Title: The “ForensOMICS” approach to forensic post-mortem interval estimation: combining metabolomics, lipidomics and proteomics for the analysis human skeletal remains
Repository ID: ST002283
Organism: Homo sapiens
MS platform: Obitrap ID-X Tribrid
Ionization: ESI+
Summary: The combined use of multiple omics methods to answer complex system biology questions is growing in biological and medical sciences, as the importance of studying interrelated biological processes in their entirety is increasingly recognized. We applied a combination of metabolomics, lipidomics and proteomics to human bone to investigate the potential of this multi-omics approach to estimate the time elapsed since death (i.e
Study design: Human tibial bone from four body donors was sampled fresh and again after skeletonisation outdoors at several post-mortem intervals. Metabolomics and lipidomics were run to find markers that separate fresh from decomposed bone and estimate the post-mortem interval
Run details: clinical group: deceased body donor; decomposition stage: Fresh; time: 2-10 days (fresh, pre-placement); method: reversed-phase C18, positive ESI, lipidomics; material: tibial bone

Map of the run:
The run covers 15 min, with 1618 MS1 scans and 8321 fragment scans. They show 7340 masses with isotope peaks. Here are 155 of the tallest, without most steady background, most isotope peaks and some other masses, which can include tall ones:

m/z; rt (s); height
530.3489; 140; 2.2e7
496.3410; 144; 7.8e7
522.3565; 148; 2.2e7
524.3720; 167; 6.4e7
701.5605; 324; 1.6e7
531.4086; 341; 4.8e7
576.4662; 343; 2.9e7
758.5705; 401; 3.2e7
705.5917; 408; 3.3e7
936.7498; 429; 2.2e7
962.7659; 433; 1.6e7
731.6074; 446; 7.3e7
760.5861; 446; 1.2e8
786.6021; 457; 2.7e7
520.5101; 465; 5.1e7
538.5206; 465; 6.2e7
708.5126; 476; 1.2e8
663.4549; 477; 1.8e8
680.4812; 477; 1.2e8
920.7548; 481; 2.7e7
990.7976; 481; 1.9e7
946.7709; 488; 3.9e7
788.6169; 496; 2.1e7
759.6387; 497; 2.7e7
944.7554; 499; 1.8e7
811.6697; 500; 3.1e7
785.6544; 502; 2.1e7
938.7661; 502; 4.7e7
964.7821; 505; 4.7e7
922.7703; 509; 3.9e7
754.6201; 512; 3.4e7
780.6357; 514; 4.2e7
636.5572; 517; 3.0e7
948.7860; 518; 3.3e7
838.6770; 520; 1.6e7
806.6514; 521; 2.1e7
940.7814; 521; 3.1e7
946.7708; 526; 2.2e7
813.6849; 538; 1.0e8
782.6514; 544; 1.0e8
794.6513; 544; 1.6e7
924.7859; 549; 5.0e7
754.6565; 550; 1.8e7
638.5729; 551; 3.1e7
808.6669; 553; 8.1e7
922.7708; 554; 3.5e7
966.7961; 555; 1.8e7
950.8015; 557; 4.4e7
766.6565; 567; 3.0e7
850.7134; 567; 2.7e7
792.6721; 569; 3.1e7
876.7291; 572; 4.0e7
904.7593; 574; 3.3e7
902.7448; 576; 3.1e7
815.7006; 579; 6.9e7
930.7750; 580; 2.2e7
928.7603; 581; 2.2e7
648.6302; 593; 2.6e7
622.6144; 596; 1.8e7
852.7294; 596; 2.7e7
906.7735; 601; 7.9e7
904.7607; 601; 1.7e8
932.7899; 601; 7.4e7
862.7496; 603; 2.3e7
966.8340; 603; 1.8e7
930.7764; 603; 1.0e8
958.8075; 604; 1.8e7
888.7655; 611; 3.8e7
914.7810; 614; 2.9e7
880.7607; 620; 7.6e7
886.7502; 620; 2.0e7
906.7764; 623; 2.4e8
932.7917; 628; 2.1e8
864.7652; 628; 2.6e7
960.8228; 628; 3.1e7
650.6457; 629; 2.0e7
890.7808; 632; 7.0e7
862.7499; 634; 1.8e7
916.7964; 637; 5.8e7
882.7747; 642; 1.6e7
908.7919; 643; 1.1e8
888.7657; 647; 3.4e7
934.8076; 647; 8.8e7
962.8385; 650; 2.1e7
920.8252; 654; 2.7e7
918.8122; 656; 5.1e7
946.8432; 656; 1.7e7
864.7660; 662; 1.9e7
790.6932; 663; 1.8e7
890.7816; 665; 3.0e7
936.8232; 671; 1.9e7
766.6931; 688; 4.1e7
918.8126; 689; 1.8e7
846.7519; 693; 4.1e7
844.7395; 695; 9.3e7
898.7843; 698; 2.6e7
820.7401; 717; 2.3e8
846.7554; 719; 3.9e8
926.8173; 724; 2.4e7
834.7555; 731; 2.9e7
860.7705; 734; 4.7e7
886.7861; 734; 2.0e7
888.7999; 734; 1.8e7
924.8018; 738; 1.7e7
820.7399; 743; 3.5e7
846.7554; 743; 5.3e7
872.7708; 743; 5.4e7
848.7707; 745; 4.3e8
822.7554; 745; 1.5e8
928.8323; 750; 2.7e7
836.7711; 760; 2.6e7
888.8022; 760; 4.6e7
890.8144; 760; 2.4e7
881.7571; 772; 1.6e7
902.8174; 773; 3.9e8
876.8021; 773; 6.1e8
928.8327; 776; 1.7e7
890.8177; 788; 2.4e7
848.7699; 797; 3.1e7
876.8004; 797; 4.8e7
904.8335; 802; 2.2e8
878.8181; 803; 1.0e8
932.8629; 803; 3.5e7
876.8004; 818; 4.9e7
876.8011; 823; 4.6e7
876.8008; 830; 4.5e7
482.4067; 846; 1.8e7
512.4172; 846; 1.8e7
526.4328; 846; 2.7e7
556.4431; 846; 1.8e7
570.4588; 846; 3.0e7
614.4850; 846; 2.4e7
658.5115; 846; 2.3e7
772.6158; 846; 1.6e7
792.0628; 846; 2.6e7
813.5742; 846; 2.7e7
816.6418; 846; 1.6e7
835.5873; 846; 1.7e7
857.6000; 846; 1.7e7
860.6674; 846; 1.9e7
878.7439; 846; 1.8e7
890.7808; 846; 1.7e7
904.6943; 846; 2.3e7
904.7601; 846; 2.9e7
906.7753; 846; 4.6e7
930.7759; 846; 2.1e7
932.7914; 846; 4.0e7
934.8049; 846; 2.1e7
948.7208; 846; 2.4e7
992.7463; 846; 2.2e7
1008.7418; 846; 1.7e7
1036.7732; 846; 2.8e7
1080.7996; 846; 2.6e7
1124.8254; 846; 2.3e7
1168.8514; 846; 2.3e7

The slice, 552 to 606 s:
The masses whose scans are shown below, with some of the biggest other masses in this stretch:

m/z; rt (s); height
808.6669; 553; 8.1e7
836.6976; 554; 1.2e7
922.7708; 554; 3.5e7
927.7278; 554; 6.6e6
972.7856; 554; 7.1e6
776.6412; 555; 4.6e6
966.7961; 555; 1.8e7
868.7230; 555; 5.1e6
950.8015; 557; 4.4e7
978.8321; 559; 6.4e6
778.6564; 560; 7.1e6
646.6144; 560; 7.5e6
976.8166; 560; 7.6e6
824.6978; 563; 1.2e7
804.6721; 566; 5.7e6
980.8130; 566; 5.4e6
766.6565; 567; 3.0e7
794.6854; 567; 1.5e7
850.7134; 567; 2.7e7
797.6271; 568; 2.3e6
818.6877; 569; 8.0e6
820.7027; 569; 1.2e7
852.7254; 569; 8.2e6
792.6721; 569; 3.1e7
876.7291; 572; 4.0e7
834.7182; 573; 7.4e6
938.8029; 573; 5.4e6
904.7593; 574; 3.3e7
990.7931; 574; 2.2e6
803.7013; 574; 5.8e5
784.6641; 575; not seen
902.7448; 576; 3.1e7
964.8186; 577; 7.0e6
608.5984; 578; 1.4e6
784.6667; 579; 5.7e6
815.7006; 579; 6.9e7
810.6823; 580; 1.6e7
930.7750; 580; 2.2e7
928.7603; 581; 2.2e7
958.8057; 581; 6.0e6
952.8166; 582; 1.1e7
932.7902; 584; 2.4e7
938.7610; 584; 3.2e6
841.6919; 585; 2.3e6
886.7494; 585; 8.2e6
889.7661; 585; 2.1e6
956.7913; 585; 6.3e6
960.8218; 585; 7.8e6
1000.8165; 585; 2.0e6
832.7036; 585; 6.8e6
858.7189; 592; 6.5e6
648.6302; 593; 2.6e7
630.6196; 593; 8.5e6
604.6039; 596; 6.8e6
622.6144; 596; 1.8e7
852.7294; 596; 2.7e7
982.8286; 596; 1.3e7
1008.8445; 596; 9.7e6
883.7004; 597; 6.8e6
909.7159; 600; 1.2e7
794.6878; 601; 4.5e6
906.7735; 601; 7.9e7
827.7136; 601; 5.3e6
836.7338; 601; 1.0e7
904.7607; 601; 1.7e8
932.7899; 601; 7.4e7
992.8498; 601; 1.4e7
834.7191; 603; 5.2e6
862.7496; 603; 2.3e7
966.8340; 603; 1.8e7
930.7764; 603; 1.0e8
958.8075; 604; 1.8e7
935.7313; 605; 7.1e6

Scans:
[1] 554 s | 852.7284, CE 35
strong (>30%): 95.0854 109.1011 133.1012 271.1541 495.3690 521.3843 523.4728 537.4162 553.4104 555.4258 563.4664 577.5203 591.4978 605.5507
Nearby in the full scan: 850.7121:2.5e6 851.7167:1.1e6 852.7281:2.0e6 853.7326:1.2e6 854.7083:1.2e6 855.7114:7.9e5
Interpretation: Tentative composition C51H98NO8+.

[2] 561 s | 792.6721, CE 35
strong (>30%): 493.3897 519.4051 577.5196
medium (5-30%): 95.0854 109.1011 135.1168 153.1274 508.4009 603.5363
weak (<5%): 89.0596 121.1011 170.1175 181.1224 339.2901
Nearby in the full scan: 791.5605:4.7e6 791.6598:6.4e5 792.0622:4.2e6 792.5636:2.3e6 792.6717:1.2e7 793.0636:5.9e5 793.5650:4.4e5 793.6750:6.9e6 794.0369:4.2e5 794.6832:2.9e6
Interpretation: Tentative composition C48H90NO7+.

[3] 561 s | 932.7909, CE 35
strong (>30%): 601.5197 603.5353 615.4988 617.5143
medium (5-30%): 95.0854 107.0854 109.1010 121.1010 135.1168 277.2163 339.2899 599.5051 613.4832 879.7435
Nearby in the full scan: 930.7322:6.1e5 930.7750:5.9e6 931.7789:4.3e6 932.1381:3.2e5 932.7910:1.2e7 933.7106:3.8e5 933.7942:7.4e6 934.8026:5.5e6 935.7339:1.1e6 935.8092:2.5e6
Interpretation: Tentative composition C57H106NO8+.

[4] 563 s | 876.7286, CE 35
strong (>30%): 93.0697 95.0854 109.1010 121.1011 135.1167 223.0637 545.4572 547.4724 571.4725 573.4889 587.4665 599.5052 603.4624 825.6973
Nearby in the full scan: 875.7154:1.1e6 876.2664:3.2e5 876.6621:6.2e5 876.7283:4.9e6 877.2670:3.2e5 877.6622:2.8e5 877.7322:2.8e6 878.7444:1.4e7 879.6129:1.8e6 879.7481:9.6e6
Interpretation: The ion is C53H98NO8+. Class: Glycerolipids.

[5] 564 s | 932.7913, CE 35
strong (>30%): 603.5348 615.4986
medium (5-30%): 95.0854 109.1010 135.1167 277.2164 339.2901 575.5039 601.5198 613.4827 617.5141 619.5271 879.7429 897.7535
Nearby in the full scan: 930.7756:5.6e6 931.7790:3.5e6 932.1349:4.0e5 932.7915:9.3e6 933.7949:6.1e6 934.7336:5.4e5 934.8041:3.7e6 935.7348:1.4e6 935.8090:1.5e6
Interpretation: Tentative composition C57H106NO8+.

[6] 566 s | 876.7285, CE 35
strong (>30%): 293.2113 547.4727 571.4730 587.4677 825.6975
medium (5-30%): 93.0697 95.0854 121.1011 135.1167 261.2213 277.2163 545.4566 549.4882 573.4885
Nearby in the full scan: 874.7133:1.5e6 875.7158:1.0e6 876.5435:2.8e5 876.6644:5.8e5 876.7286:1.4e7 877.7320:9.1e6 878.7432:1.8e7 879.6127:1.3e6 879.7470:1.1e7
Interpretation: Tentative composition C53H98NO8+.

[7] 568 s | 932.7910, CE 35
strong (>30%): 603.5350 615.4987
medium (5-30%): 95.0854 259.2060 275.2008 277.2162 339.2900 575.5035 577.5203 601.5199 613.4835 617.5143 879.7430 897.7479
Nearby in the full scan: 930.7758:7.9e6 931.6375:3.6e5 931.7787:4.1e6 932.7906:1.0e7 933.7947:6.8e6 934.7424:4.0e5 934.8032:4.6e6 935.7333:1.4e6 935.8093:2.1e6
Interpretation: Tentative composition C57H106NO8+.

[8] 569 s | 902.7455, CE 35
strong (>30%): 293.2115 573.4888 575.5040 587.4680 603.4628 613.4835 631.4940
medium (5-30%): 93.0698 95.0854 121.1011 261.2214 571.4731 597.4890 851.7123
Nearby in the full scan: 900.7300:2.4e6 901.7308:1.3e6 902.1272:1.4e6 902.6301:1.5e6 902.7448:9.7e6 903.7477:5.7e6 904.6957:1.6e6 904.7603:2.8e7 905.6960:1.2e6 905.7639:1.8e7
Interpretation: C55H100NO8+; most likely C55H96O8 as [M+NH4]+. No structure assigned. Class: Glycerolipids.

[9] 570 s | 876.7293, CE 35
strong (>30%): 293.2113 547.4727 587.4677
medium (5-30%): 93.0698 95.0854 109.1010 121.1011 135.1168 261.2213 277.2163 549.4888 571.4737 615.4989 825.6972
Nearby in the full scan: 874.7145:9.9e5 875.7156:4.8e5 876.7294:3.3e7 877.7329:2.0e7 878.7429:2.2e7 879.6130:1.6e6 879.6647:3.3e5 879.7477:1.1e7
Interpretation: Tentative composition C53H98NO8+.

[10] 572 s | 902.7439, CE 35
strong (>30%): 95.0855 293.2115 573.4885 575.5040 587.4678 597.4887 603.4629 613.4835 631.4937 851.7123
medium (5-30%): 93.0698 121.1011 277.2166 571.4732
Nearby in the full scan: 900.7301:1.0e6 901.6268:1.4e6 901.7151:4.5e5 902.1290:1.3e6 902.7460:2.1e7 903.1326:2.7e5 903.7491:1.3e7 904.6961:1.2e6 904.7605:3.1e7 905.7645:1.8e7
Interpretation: C55H100NO8+; most likely C55H96O8 as [M+NH4]+. No structure assigned. Class: Glycerolipids.

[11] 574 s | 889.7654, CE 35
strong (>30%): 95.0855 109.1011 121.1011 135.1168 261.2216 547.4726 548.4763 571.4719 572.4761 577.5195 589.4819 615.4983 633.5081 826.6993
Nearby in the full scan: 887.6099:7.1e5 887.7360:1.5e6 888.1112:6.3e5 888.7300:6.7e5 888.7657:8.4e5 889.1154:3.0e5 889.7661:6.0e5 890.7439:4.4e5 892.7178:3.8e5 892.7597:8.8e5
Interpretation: Tentative composition C55H102NO7+. Class: Glycerolipids. The selected precursor is its M+1 isotope peak.

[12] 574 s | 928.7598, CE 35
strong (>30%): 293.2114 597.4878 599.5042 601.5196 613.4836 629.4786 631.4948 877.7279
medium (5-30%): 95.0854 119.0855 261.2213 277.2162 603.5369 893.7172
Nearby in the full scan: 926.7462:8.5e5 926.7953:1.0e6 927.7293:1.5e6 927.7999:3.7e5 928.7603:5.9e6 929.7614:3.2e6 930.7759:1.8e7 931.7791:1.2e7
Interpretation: Tentative composition C57H102NO8+. Class: Glycerolipids.

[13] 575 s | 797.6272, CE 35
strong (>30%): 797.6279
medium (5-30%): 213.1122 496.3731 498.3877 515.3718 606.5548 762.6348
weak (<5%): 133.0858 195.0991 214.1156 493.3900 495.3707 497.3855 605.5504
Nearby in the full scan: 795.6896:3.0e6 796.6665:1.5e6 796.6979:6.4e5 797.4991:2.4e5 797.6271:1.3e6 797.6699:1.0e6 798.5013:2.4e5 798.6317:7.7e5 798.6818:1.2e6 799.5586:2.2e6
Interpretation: Tentative composition C48H86NaO7+.

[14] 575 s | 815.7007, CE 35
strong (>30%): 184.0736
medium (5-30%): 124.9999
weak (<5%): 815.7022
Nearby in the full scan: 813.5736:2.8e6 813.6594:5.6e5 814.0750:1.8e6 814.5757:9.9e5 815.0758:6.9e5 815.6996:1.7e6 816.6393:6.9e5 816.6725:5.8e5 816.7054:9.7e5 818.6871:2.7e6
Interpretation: Level 3: SM 42:1;O2 | C47H95N2O6P | [M+H]+. Sum composition; the individual chains are not resolved.

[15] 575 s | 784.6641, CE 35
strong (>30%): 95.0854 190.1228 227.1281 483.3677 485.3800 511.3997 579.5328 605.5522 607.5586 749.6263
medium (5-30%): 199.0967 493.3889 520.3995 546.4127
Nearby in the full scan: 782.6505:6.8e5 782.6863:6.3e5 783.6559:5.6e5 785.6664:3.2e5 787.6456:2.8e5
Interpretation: Precursor loses H2O + NH3 to 749.6263. Tentative composition C46H90NO8+. A better scan would help confirm this.

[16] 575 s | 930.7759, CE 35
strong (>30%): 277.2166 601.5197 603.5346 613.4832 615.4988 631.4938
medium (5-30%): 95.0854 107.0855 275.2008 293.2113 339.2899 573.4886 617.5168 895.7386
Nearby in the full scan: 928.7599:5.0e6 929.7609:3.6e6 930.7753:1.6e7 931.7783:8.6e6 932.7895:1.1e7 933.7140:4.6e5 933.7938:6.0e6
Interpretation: Precursor loses H2O + NH3 to 895.7386. Tentative composition C57H104NO8+.

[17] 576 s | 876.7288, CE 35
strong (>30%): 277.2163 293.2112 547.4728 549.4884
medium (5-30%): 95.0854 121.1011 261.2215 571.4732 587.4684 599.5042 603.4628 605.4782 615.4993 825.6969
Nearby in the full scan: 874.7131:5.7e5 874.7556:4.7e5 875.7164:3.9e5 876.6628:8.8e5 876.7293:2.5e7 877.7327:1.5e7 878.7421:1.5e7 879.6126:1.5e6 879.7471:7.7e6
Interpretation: Tentative composition C53H98NO8+.

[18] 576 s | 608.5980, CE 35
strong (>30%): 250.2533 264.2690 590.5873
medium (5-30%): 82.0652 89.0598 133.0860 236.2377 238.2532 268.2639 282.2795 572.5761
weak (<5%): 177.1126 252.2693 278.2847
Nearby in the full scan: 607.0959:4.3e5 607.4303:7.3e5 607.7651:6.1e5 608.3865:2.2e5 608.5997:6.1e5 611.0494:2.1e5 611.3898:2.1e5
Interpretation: Cer 39:1;O2, C39H77NO3, [M+H]+; ceramide by its class-specific fragments.

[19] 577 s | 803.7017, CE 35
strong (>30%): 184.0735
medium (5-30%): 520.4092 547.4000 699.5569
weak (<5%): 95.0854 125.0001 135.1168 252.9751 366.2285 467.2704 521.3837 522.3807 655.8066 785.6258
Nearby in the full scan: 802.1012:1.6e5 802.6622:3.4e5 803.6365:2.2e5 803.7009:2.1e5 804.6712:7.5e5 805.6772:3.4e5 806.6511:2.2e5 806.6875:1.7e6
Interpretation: C46H96N2O6P+; most likely C46H95N2O6P as [M+H]+. No structure assigned. Class: Sphingolipids.

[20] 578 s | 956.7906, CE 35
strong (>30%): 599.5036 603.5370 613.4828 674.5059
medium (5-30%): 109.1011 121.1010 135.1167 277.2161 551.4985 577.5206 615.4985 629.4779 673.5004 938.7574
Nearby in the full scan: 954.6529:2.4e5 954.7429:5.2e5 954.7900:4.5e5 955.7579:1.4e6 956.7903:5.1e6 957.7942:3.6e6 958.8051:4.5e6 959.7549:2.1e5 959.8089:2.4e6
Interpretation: The ion is C59H106NO8+.

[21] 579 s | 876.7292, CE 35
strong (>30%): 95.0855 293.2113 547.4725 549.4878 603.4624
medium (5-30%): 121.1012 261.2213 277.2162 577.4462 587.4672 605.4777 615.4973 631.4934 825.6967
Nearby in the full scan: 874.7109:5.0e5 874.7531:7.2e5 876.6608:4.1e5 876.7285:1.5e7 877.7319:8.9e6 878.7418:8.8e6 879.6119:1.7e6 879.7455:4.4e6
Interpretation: Tentative composition C53H98NO8+.

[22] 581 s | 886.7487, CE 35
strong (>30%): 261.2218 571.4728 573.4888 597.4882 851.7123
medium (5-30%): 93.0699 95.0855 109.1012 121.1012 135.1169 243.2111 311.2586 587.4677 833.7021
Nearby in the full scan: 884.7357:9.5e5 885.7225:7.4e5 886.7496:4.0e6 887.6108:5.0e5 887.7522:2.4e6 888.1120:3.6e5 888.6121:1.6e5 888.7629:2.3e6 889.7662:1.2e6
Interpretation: C55H100NO7+; most likely C55H96O7 as [M+NH4]+. No structure assigned. Class: Glycerolipids.

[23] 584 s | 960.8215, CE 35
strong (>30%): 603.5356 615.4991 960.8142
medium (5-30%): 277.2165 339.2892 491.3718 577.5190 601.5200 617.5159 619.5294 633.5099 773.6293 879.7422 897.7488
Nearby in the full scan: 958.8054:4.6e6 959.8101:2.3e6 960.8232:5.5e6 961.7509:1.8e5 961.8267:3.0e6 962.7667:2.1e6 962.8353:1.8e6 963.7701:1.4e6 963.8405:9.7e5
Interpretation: No annotation.

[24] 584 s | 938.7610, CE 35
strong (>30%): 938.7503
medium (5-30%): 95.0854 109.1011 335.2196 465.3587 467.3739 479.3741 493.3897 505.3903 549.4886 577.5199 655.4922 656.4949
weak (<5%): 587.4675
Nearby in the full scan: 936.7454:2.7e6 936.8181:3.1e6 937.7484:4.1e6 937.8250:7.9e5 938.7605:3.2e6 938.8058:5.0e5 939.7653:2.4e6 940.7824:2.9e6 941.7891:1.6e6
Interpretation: Low-mass fragments fit 109.1011 C8H13+, 95.0854 C7H11+.

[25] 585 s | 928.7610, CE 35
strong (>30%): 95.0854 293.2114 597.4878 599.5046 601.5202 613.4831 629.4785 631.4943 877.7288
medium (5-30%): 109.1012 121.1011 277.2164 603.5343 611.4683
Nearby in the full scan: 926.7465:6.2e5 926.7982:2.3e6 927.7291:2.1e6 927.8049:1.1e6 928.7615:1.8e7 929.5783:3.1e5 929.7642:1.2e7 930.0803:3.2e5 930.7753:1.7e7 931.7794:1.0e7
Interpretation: C57H102NO8+; most likely C57H98O8 as [M+NH4]+. No structure assigned. Class: Glycerolipids.

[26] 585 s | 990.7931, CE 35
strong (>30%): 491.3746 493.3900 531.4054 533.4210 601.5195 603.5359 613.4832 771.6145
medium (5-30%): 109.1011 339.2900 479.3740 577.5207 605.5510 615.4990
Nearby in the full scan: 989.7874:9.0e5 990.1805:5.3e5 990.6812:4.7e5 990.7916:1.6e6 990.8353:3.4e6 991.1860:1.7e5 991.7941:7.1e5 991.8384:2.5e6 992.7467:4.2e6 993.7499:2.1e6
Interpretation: Low-mass fragments fit 109.1011 C8H13+. The spectrum may be mixed.

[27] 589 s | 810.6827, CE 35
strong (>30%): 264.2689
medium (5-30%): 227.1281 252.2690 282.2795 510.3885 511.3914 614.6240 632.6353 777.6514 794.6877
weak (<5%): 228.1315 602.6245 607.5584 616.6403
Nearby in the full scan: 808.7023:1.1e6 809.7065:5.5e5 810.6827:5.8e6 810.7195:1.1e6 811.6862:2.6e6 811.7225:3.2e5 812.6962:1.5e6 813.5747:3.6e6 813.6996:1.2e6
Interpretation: [M+H]+ of HexCer 18:1;O2/24:1, C48H91NO8 (rule-based lipid annotation).

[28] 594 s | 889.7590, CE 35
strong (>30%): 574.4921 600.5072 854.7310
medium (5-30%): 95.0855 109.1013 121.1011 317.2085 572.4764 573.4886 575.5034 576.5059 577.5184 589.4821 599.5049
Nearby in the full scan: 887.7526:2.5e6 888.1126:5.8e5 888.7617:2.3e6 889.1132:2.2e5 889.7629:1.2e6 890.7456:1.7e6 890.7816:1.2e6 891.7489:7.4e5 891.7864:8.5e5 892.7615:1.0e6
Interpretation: Tentative composition C54H101N2O7+. Another ion of the same compound would help confirm this.

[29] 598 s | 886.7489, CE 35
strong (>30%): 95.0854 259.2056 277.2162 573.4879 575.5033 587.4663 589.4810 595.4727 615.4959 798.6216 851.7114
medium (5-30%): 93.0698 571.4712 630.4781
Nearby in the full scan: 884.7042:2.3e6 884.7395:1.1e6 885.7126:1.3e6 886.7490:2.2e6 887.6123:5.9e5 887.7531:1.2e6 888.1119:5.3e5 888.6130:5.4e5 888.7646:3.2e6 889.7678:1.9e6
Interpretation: The ion is C55H100NO7+. Class: Glycerolipids.

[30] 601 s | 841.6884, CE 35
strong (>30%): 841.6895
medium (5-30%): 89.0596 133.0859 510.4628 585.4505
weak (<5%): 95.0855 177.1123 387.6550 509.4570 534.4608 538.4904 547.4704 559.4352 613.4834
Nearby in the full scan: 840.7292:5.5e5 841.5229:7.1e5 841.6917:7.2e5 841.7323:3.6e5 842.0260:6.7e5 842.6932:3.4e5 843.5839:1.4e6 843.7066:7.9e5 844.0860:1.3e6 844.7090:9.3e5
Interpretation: Tentative composition C51H94NaO7+. The spectrum may be mixed.

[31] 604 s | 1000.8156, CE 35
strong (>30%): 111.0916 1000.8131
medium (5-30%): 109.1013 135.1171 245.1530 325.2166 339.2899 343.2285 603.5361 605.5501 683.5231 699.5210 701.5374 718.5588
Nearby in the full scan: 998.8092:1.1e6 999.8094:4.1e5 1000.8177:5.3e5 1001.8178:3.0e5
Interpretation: Low-mass fragments fit 111.0916 C6H11N2+, 109.1013 C8H13+.

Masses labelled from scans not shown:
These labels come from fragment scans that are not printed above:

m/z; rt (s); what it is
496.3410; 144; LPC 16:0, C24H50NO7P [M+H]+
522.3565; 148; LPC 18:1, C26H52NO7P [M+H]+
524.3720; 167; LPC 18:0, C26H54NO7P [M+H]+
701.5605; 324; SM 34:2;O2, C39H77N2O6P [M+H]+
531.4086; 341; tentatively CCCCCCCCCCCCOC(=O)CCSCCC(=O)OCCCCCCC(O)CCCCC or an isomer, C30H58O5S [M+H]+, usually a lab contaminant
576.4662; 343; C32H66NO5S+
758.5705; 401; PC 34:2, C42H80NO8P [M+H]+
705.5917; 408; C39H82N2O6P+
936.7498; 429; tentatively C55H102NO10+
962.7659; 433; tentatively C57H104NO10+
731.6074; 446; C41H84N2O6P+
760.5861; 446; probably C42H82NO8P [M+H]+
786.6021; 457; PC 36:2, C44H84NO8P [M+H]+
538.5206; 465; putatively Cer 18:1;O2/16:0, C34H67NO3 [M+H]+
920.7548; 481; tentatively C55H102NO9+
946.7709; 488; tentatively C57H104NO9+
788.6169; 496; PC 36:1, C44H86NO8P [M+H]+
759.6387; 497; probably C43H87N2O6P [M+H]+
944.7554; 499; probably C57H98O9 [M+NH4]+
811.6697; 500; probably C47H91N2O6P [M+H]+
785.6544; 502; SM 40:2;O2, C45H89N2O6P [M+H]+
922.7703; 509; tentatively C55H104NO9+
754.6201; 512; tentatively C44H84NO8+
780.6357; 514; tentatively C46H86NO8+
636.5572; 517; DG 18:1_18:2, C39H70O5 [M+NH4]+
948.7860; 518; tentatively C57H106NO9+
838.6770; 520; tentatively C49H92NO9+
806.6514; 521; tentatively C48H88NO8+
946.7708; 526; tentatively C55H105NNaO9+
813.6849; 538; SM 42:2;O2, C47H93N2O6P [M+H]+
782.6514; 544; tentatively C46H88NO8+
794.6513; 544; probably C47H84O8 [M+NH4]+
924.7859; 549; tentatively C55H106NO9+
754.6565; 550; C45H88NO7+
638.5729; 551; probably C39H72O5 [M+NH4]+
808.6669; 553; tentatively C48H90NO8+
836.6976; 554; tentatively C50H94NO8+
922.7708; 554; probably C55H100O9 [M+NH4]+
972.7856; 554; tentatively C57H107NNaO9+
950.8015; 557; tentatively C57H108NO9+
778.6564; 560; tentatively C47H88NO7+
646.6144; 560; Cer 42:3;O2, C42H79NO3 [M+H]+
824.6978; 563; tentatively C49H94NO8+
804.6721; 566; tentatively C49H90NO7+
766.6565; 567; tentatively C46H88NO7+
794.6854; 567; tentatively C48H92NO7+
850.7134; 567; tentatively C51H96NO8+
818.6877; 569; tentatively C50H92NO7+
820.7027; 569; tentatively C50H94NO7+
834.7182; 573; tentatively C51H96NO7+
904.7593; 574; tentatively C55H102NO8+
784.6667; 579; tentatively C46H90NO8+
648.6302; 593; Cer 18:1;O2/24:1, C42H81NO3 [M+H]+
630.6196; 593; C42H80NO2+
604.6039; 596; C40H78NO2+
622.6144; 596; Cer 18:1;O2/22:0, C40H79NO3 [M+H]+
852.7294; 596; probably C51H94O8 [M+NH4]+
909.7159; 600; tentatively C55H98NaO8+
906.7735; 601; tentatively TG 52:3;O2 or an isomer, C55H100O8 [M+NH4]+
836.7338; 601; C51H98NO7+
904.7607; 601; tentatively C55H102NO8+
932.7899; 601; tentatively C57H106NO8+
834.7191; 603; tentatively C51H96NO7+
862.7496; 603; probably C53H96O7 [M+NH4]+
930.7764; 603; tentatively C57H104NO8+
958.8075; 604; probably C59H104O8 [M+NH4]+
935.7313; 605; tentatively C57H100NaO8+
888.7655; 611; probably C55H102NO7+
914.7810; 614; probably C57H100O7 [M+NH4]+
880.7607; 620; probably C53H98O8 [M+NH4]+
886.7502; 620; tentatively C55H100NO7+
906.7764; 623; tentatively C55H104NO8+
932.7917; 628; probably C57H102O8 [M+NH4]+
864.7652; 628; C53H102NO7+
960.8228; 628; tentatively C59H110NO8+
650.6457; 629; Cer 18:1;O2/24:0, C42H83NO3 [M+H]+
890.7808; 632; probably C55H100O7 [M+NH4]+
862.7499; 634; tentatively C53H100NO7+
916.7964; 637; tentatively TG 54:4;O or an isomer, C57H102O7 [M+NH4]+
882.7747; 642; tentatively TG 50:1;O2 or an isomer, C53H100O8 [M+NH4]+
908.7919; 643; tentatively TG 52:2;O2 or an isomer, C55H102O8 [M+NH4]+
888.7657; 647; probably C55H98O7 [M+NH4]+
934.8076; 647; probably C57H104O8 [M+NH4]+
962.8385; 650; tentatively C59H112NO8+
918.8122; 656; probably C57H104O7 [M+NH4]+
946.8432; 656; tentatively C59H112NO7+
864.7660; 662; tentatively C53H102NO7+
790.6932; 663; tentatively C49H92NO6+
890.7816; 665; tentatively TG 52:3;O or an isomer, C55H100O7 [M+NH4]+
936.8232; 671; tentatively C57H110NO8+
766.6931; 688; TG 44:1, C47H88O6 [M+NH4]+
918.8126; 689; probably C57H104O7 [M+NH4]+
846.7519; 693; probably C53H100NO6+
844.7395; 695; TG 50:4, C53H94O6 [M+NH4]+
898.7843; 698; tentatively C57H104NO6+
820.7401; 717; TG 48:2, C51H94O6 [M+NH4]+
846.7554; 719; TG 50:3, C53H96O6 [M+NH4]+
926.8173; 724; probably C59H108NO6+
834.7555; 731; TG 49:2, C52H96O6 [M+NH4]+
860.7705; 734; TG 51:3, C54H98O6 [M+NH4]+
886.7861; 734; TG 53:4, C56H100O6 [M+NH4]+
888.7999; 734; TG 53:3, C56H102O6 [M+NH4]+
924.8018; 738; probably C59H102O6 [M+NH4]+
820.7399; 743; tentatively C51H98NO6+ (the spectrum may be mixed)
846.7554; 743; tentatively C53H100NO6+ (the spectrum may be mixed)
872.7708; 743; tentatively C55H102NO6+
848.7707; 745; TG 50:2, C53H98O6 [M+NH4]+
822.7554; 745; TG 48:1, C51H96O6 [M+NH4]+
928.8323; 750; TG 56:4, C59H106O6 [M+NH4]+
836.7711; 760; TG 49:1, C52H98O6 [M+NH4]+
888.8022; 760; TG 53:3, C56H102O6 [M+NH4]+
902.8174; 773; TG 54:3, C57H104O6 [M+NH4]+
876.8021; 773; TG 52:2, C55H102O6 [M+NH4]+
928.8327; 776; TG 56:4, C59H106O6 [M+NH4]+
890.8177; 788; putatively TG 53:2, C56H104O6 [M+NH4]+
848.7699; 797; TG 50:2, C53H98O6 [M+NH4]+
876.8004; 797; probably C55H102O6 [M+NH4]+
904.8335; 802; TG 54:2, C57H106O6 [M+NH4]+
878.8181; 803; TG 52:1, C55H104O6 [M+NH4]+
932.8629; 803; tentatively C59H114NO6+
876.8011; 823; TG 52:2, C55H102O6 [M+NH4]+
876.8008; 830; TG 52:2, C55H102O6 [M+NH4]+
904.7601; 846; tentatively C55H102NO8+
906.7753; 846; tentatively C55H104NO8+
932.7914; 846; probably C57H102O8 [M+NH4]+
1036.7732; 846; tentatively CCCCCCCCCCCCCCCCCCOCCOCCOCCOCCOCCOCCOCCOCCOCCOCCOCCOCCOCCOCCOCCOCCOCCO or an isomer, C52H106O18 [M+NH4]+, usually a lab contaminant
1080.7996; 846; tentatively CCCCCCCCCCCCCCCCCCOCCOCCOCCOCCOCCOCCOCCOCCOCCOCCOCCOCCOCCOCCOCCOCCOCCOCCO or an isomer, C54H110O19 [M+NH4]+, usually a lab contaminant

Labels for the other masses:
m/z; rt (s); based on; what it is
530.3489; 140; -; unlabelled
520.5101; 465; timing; probably [M+H-H2O]+ of the molecule that gives 538.5206 (putatively Cer 18:1;O2/16:0)
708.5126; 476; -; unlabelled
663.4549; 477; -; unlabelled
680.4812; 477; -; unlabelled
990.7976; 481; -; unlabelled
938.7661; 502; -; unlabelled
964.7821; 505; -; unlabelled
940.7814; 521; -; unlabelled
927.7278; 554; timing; probably [M+Na]+ of the molecule that gives 922.7708 (C55H100O9)
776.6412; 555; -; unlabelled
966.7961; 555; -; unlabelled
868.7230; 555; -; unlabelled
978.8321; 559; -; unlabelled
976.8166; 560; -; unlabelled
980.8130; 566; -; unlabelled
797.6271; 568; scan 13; tentatively C48H86NaO7+
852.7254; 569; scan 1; tentatively C51H98NO8+
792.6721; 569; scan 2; tentatively C48H90NO7+
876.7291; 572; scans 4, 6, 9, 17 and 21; C53H98NO8+
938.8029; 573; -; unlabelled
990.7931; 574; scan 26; unlabelled
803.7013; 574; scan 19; probably C46H95N2O6P [M+H]+
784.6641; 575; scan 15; tentatively C46H90NO8+ (not in the survey scan, so doubtful)
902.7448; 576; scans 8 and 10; probably C55H96O8 [M+NH4]+
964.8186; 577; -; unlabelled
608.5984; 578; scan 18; Cer 39:1;O2, C39H77NO3 [M+H]+
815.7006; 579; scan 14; SM 42:1;O2, C47H95N2O6P [M+H]+
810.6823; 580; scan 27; HexCer 18:1;O2/24:1, C48H91NO8 [M+H]+
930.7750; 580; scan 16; tentatively C57H104NO8+
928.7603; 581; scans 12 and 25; probably C57H98O8 [M+NH4]+
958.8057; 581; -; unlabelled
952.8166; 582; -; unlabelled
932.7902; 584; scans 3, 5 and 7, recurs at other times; tentatively C57H106NO8+ (perhaps background, or a peak's tail)
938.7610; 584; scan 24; unlabelled
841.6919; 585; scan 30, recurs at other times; tentatively C51H94NaO7+ (the spectrum may be mixed) (perhaps background, or a peak's tail)
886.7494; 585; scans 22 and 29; probably C55H96O7 [M+NH4]+
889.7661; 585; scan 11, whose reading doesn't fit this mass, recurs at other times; unlabelled (perhaps background, or a peak's tail)
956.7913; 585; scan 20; C59H106NO8+
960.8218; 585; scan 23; unlabelled
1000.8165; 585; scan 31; unlabelled
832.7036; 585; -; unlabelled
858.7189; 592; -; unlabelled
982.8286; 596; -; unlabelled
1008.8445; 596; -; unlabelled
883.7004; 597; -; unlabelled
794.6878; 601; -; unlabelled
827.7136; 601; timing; probably [M+H-H2O]+ of the molecule that gives 862.7496 (C53H96O7)
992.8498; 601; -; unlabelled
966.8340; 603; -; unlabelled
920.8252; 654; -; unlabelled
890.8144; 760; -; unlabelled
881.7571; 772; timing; probably [M+Na]+ of the molecule that gives 876.8021 (TG 52:2)
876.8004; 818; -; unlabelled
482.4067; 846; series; probably an ethoxylated polymer, in a series with steps of C2H4O
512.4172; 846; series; probably an ethoxylated polymer, in a series with steps of C2H4O
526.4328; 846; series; probably an ethoxylated polymer, in a series with steps of C2H4O
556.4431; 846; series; probably an ethoxylated polymer, in a series with steps of C2H4O
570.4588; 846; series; probably an ethoxylated polymer, in a series with steps of C2H4O
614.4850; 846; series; probably an ethoxylated polymer, in a series with steps of C2H4O
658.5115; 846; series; probably an ethoxylated polymer, in a series with steps of C2H4O
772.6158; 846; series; probably an ethoxylated polymer, in a series with steps of C2H4O
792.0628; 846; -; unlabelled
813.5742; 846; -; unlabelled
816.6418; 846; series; probably an ethoxylated polymer, in a series with steps of C2H4O
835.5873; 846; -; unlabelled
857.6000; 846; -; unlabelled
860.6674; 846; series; probably an ethoxylated polymer, in a series with steps of C2H4O
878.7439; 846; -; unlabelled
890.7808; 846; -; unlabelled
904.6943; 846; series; probably an ethoxylated polymer, in a series with steps of C2H4O
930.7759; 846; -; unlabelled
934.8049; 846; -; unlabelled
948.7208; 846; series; probably an ethoxylated polymer, in a series with steps of C2H4O
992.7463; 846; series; probably an ethoxylated polymer, in a series with steps of C2H4O
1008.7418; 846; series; probably an ethoxylated polymer, in a series with steps of C2H4O
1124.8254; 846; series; probably an ethoxylated polymer, in a series with steps of C2H4O
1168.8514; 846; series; probably an ethoxylated polymer, in a series with steps of C2H4O

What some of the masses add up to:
- At 465 s, 2 masses probably come from one molecule, putatively Cer 18:1;O2/16:0 (C34H67NO3): 538.5206 [M+H]+ and 520.5101 [M+H-H2O]+.
- At 554 s, 2 masses probably come from one molecule, C55H100O9: 922.7708 [M+NH4]+ and 927.7278 [M+Na]+.
- At 603 s, 2 masses probably come from one molecule, C53H96O7: 862.7496 [M+NH4]+ and 827.7136 [M+H-H2O]+.
- At 773 s, 2 masses probably come from one molecule, TG 52:2 (C55H102O6): 876.8021 [M+NH4]+ and 881.7571 [M+Na]+.